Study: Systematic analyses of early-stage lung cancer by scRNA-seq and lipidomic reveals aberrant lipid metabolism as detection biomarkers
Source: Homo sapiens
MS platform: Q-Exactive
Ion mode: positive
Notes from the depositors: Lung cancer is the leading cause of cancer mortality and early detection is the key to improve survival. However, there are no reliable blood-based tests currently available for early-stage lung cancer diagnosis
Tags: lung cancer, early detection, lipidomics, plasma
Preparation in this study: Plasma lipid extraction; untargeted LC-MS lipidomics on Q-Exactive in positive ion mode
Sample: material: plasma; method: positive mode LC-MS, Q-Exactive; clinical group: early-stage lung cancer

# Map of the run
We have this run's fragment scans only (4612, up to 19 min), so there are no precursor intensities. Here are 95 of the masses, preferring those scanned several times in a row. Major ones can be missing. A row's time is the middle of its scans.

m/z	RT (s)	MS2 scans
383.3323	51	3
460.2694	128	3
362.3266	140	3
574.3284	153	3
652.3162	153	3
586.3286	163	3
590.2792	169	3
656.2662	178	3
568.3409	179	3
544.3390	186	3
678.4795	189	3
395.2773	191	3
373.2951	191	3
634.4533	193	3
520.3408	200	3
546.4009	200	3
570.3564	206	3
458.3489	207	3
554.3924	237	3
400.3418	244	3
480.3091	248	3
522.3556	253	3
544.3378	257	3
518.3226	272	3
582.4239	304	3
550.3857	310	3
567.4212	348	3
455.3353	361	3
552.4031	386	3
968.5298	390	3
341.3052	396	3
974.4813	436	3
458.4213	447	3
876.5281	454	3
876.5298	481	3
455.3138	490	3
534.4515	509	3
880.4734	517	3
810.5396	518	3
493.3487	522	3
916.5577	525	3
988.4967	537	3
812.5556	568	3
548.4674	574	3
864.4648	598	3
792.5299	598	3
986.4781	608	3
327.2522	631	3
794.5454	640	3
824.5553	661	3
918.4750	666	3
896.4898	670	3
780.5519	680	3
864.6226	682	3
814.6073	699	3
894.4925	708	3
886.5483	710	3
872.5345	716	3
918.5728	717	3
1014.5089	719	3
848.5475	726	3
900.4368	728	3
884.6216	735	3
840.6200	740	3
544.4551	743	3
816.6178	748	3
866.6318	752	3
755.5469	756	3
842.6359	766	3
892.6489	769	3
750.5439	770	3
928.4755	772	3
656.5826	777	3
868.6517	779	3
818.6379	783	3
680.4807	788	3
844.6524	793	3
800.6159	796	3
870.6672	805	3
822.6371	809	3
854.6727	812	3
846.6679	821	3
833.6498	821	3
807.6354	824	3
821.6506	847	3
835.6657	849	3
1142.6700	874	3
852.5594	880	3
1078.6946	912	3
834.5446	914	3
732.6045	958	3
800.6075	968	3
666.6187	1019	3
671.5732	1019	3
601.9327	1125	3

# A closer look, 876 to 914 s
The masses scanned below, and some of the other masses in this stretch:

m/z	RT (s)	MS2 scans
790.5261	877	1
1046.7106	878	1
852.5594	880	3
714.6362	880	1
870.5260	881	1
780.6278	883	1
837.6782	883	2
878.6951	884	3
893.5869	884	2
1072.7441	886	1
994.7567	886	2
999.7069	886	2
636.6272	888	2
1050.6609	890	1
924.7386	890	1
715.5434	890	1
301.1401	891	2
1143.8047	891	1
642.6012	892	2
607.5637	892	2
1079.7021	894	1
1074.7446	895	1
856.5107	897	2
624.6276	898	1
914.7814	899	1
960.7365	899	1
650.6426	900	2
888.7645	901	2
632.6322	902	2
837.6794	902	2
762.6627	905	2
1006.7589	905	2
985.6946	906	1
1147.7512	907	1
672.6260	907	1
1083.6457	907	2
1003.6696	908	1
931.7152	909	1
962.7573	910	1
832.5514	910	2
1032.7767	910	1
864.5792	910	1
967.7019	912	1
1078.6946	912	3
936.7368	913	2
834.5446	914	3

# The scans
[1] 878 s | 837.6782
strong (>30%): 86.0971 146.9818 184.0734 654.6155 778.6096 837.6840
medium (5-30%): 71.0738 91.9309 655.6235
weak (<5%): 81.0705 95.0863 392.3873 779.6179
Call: C47H95N2NaO6P+; most likely C47H95N2O6P as [M+Na]+. No structure assigned. Confidence 0.87.
Fragment ions:
  81.0705 C6H9+
  86.0971 C5H12N+
  95.0863 C7H11+
  392.3873 C24H51NNaO+
  778.6096 C44H86NNaO6P+ (loss of C3H9N)
  837.6840 C47H95N2NaO6P+ (precursor)

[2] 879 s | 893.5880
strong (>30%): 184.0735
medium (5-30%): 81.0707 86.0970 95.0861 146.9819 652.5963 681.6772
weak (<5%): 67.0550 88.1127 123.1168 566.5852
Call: Small ions: 95.0861 C7H11+, 86.0970 C5H12N+, 81.0707 C6H9+.

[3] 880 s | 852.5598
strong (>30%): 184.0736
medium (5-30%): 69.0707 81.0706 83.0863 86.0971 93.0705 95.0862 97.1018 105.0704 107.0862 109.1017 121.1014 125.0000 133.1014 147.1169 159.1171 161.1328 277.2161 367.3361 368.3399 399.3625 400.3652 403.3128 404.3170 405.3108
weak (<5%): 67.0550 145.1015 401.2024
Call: Small ions: 161.1328 C12H17+, 133.1014 C10H13+, 121.1014 C9H13+, 109.1017 C8H13+, 107.0862 C8H11+, 105.0704 C8H9+, 97.1018 C7H13+, 95.0862 C7H11+, 93.0705 C7H9+, 86.0971 C5H12N+, 83.0863 C6H11+, 81.0706 C6H9+, 69.0707 C5H9+.

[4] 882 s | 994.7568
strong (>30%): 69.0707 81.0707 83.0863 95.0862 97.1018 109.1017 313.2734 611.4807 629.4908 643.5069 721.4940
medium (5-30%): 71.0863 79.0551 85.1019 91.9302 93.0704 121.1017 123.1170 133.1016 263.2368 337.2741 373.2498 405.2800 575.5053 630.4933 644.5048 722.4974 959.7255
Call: Neutral losses: H2O + NH3 to 959.7255. Small ions: 133.1016 C10H13+, 123.1170 C9H15+, 121.1017 C9H13+, 109.1017 C8H13+, 97.1018 C7H13+, 95.0862 C7H11+, 93.0704 C7H9+, 85.1019 C6H13+, 83.0863 C6H11+, 81.0707 C6H9+, 79.0551 C6H7+, 71.0863 C5H11+, 69.0707 C5H9+.

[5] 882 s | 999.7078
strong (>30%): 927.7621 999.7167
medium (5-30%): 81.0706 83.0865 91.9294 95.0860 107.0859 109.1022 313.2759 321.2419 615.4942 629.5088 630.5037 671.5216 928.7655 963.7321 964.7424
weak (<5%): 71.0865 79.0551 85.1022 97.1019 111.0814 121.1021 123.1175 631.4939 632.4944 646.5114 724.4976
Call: Neutral losses: HCl to 963.7321. Small ions: 123.1175 C9H15+, 121.1021 C9H13+, 109.1022 C8H13+, 107.0859 C8H11+, 97.1019 C7H13+, 95.0860 C7H11+, 85.1022 C6H13+, 83.0865 C6H11+, 81.0706 C6H9+, 71.0865 C5H11+.

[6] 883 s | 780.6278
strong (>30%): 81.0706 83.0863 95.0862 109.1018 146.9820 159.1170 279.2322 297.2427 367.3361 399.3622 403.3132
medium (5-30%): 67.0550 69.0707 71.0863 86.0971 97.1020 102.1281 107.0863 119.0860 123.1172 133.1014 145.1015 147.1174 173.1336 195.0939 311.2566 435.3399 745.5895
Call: Small ions: 173.1336 C13H17+, 147.1174 C11H15+, 145.1015 C11H13+, 133.1014 C10H13+, 123.1172 C9H15+, 119.0860 C9H11+, 109.1018 C8H13+, 107.0863 C8H11+, 102.1281 C6H16N+, 97.1020 C7H13+, 95.0862 C7H11+, 86.0971 C5H12N+, 83.0863 C6H11+, 81.0706 C6H9+, 71.0863 C5H11+, 69.0707 C5H9+, 67.0550 C5H7+.

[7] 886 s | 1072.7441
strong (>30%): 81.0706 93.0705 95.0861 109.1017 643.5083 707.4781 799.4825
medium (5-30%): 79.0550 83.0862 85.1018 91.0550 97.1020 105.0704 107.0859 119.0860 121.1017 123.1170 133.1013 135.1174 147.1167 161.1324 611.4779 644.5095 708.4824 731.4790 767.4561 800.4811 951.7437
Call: Small ions: 135.1174 C10H15+, 123.1170 C9H15+, 121.1017 C9H13+, 119.0860 C9H11+, 109.1017 C8H13+, 107.0859 C8H11+, 105.0704 C8H9+, 97.1020 C7H13+, 95.0861 C7H11+, 93.0705 C7H9+, 91.0550 C7H7+, 85.1018 C6H13+, 83.0862 C6H11+, 81.0706 C6H9+, 79.0550 C6H7+.

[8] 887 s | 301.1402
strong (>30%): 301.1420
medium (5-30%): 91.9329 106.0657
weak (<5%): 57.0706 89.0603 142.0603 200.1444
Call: Best ion formula, uncertain: C16H22NaO4+. May be an in-source fragment.

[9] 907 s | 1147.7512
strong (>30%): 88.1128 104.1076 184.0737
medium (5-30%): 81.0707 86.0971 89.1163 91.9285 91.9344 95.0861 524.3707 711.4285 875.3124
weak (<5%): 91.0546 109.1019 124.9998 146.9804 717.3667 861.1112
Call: Small ions: 104.1076 C5H14NO+, 95.0861 C7H11+, 88.1128 C5H14N+, 86.0971 C5H12N+, 81.0707 C6H9+.

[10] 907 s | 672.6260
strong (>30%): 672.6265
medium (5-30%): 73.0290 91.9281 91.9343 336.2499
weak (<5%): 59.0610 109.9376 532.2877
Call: Ion formula C42H83NNaO3+; adduct and structure open. Another ion of the same compound would help confirm this.

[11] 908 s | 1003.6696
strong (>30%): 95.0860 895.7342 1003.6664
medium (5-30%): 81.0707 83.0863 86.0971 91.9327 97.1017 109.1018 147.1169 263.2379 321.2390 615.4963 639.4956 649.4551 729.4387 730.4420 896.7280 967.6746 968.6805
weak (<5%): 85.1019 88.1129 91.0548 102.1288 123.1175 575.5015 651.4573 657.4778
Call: Small ions: 123.1175 C9H15+, 109.1018 C8H13+, 102.1288 C6H16N+, 97.1017 C7H13+, 95.0860 C7H11+, 91.0548 C7H7+, 88.1129 C5H14N+, 86.0971 C5H12N+, 85.1019 C6H13+, 83.0863 C6H11+, 81.0707 C6H9+.

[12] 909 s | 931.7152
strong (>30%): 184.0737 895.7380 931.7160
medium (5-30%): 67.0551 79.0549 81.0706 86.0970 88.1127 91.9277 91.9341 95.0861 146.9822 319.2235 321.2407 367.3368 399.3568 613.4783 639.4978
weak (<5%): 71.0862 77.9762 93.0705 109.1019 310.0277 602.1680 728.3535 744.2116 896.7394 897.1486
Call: Neutral losses: HCl to 895.7380. Small ions: 109.1019 C8H13+, 95.0861 C7H11+, 93.0705 C7H9+, 88.1127 C5H14N+, 86.0970 C5H12N+, 81.0706 C6H9+, 79.0549 C6H7+, 71.0862 C5H11+, 67.0551 C5H7+.

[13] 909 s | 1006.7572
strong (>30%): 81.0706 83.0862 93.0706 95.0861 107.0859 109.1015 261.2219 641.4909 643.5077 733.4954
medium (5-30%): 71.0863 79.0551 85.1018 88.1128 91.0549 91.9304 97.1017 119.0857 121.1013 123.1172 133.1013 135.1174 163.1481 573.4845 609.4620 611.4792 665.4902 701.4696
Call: Small ions: 135.1174 C10H15+, 133.1013 C10H13+, 123.1172 C9H15+, 121.1013 C9H13+, 119.0857 C9H11+, 109.1015 C8H13+, 107.0859 C8H11+, 97.1017 C7H13+, 95.0861 C7H11+, 93.0706 C7H9+, 91.0549 C7H7+, 88.1128 C5H14N+, 85.1018 C6H13+, 83.0862 C6H11+, 81.0706 C6H9+, 79.0551 C6H7+, 71.0863 C5H11+.

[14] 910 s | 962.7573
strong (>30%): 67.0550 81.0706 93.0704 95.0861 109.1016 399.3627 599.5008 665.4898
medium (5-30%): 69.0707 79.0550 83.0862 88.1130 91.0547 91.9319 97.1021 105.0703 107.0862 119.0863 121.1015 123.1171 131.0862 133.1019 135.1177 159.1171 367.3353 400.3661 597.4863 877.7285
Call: Small ions: 159.1171 C12H15+, 135.1177 C10H15+, 133.1019 C10H13+, 131.0862 C10H11+, 123.1171 C9H15+, 121.1015 C9H13+, 119.0863 C9H11+, 109.1016 C8H13+, 107.0862 C8H11+, 105.0703 C8H9+, 97.1021 C7H13+, 95.0861 C7H11+, 93.0704 C7H9+, 91.0547 C7H7+, 88.1130 C5H14N+, 83.0862 C6H11+, 81.0706 C6H9+, 79.0550 C6H7+, 69.0707 C5H9+, 67.0550 C5H7+.

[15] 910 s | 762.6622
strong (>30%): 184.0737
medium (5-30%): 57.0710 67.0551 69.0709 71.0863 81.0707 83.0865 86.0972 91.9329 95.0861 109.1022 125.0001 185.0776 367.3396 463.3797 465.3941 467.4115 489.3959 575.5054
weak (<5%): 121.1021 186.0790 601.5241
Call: Small ions: 109.1022 C8H13+, 95.0861 C7H11+, 86.0972 C5H12N+, 83.0865 C6H11+, 81.0707 C6H9+, 71.0863 C5H11+, 69.0709 C5H9+, 67.0551 C5H7+, 57.0710 C4H9+.

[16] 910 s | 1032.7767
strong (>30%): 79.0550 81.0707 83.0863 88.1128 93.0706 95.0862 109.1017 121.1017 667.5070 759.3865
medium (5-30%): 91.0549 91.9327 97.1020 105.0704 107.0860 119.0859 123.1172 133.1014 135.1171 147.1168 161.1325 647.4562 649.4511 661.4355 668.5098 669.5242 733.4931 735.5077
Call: Small ions: 135.1171 C10H15+, 133.1014 C10H13+, 123.1172 C9H15+, 121.1017 C9H13+, 119.0859 C9H11+, 109.1017 C8H13+, 107.0860 C8H11+, 105.0704 C8H9+, 97.1020 C7H13+, 95.0862 C7H11+, 93.0706 C7H9+, 91.0549 C7H7+, 88.1128 C5H14N+, 83.0863 C6H11+, 81.0707 C6H9+, 79.0550 C6H7+.

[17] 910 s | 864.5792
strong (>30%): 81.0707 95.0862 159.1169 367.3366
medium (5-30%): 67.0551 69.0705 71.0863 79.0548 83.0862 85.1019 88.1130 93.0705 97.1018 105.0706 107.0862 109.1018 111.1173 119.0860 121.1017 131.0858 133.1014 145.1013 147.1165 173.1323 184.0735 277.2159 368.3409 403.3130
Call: Small ions: 133.1014 C10H13+, 131.0858 C10H11+, 121.1017 C9H13+, 119.0860 C9H11+, 111.1173 C8H15+, 109.1018 C8H13+, 107.0862 C8H11+, 105.0706 C8H9+, 97.1018 C7H13+, 95.0862 C7H11+, 93.0705 C7H9+, 88.1130 C5H14N+, 85.1019 C6H13+, 83.0862 C6H11+, 81.0707 C6H9+, 79.0548 C6H7+, 71.0863 C5H11+, 69.0705 C5H9+, 67.0551 C5H7+. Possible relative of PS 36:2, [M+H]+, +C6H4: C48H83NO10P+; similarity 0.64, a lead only.

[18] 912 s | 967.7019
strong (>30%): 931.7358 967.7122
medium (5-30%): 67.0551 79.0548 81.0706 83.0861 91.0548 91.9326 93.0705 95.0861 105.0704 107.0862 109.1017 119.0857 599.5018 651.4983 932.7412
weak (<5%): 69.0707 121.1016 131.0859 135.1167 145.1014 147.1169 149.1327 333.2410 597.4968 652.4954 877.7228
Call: Small ions: 149.1327 C11H17+, 145.1014 C11H13+, 131.0859 C10H11+, 121.1016 C9H13+, 119.0857 C9H11+, 109.1017 C8H13+, 107.0862 C8H11+, 105.0704 C8H9+, 95.0861 C7H11+, 93.0705 C7H9+, 91.0548 C7H7+, 83.0861 C6H11+, 81.0706 C6H9+, 79.0548 C6H7+, 69.0707 C5H9+, 67.0551 C5H7+.

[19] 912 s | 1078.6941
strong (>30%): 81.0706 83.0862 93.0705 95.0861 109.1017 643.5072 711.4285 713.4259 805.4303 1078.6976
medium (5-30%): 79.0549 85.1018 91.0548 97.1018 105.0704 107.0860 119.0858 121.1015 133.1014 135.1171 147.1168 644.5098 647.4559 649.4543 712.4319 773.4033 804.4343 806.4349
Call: Small ions: 135.1171 C10H15+, 133.1014 C10H13+, 121.1015 C9H13+, 119.0858 C9H11+, 109.1017 C8H13+, 107.0860 C8H11+, 105.0704 C8H9+, 97.1018 C7H13+, 95.0861 C7H11+, 93.0705 C7H9+, 91.0548 C7H7+, 85.1018 C6H13+, 83.0862 C6H11+, 81.0706 C6H9+, 79.0549 C6H7+.

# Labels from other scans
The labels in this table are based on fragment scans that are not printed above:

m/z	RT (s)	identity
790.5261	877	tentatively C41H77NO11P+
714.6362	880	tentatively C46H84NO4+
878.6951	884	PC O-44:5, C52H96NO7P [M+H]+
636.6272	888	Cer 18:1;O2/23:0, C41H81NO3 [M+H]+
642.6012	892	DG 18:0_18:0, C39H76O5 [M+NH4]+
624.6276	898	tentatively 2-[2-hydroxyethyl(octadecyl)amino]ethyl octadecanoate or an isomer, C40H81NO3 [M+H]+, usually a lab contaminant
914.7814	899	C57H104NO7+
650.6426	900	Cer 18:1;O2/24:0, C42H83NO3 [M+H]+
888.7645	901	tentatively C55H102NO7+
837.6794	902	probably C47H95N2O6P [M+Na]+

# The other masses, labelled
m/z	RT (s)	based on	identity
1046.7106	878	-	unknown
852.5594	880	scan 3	unknown
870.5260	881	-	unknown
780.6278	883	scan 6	unknown
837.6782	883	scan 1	probably C47H95N2O6P [M+Na]+
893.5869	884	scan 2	unknown
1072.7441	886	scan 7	unknown
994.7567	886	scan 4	unknown
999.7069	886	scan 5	unknown
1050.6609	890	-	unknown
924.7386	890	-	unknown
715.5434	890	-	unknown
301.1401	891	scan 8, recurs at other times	tentatively C16H22NaO4+ (perhaps background, or a peak's tail)
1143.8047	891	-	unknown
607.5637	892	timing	probably [M+H-H2O]+ of the molecule that gives 642.6012 (DG 18:0_18:0)
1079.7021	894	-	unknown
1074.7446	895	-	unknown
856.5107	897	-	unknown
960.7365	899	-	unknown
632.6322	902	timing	probably [M+H-H2O]+ of the molecule that gives 650.6426 (Cer 18:1;O2/24:0)
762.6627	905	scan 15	unknown
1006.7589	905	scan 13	unknown
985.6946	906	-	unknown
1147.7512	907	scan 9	unknown
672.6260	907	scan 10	probably C42H83NNaO3+
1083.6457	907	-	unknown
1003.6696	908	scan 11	unknown
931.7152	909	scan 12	unknown
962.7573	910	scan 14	unknown
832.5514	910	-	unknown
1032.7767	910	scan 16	unknown
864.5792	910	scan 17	unknown
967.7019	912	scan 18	unknown
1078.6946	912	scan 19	unknown
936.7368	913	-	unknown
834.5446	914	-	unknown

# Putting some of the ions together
- At 892 s, 2 masses probably come from one molecule, DG 18:0_18:0 (C39H76O5): 642.6012 [M+NH4]+ and 607.5637 [M+H-H2O]+.
- At 900 s, 2 masses probably come from one molecule, Cer 18:1;O2/24:0 (C42H83NO3): 650.6426 [M+H]+ and 632.6322 [M+H-H2O]+.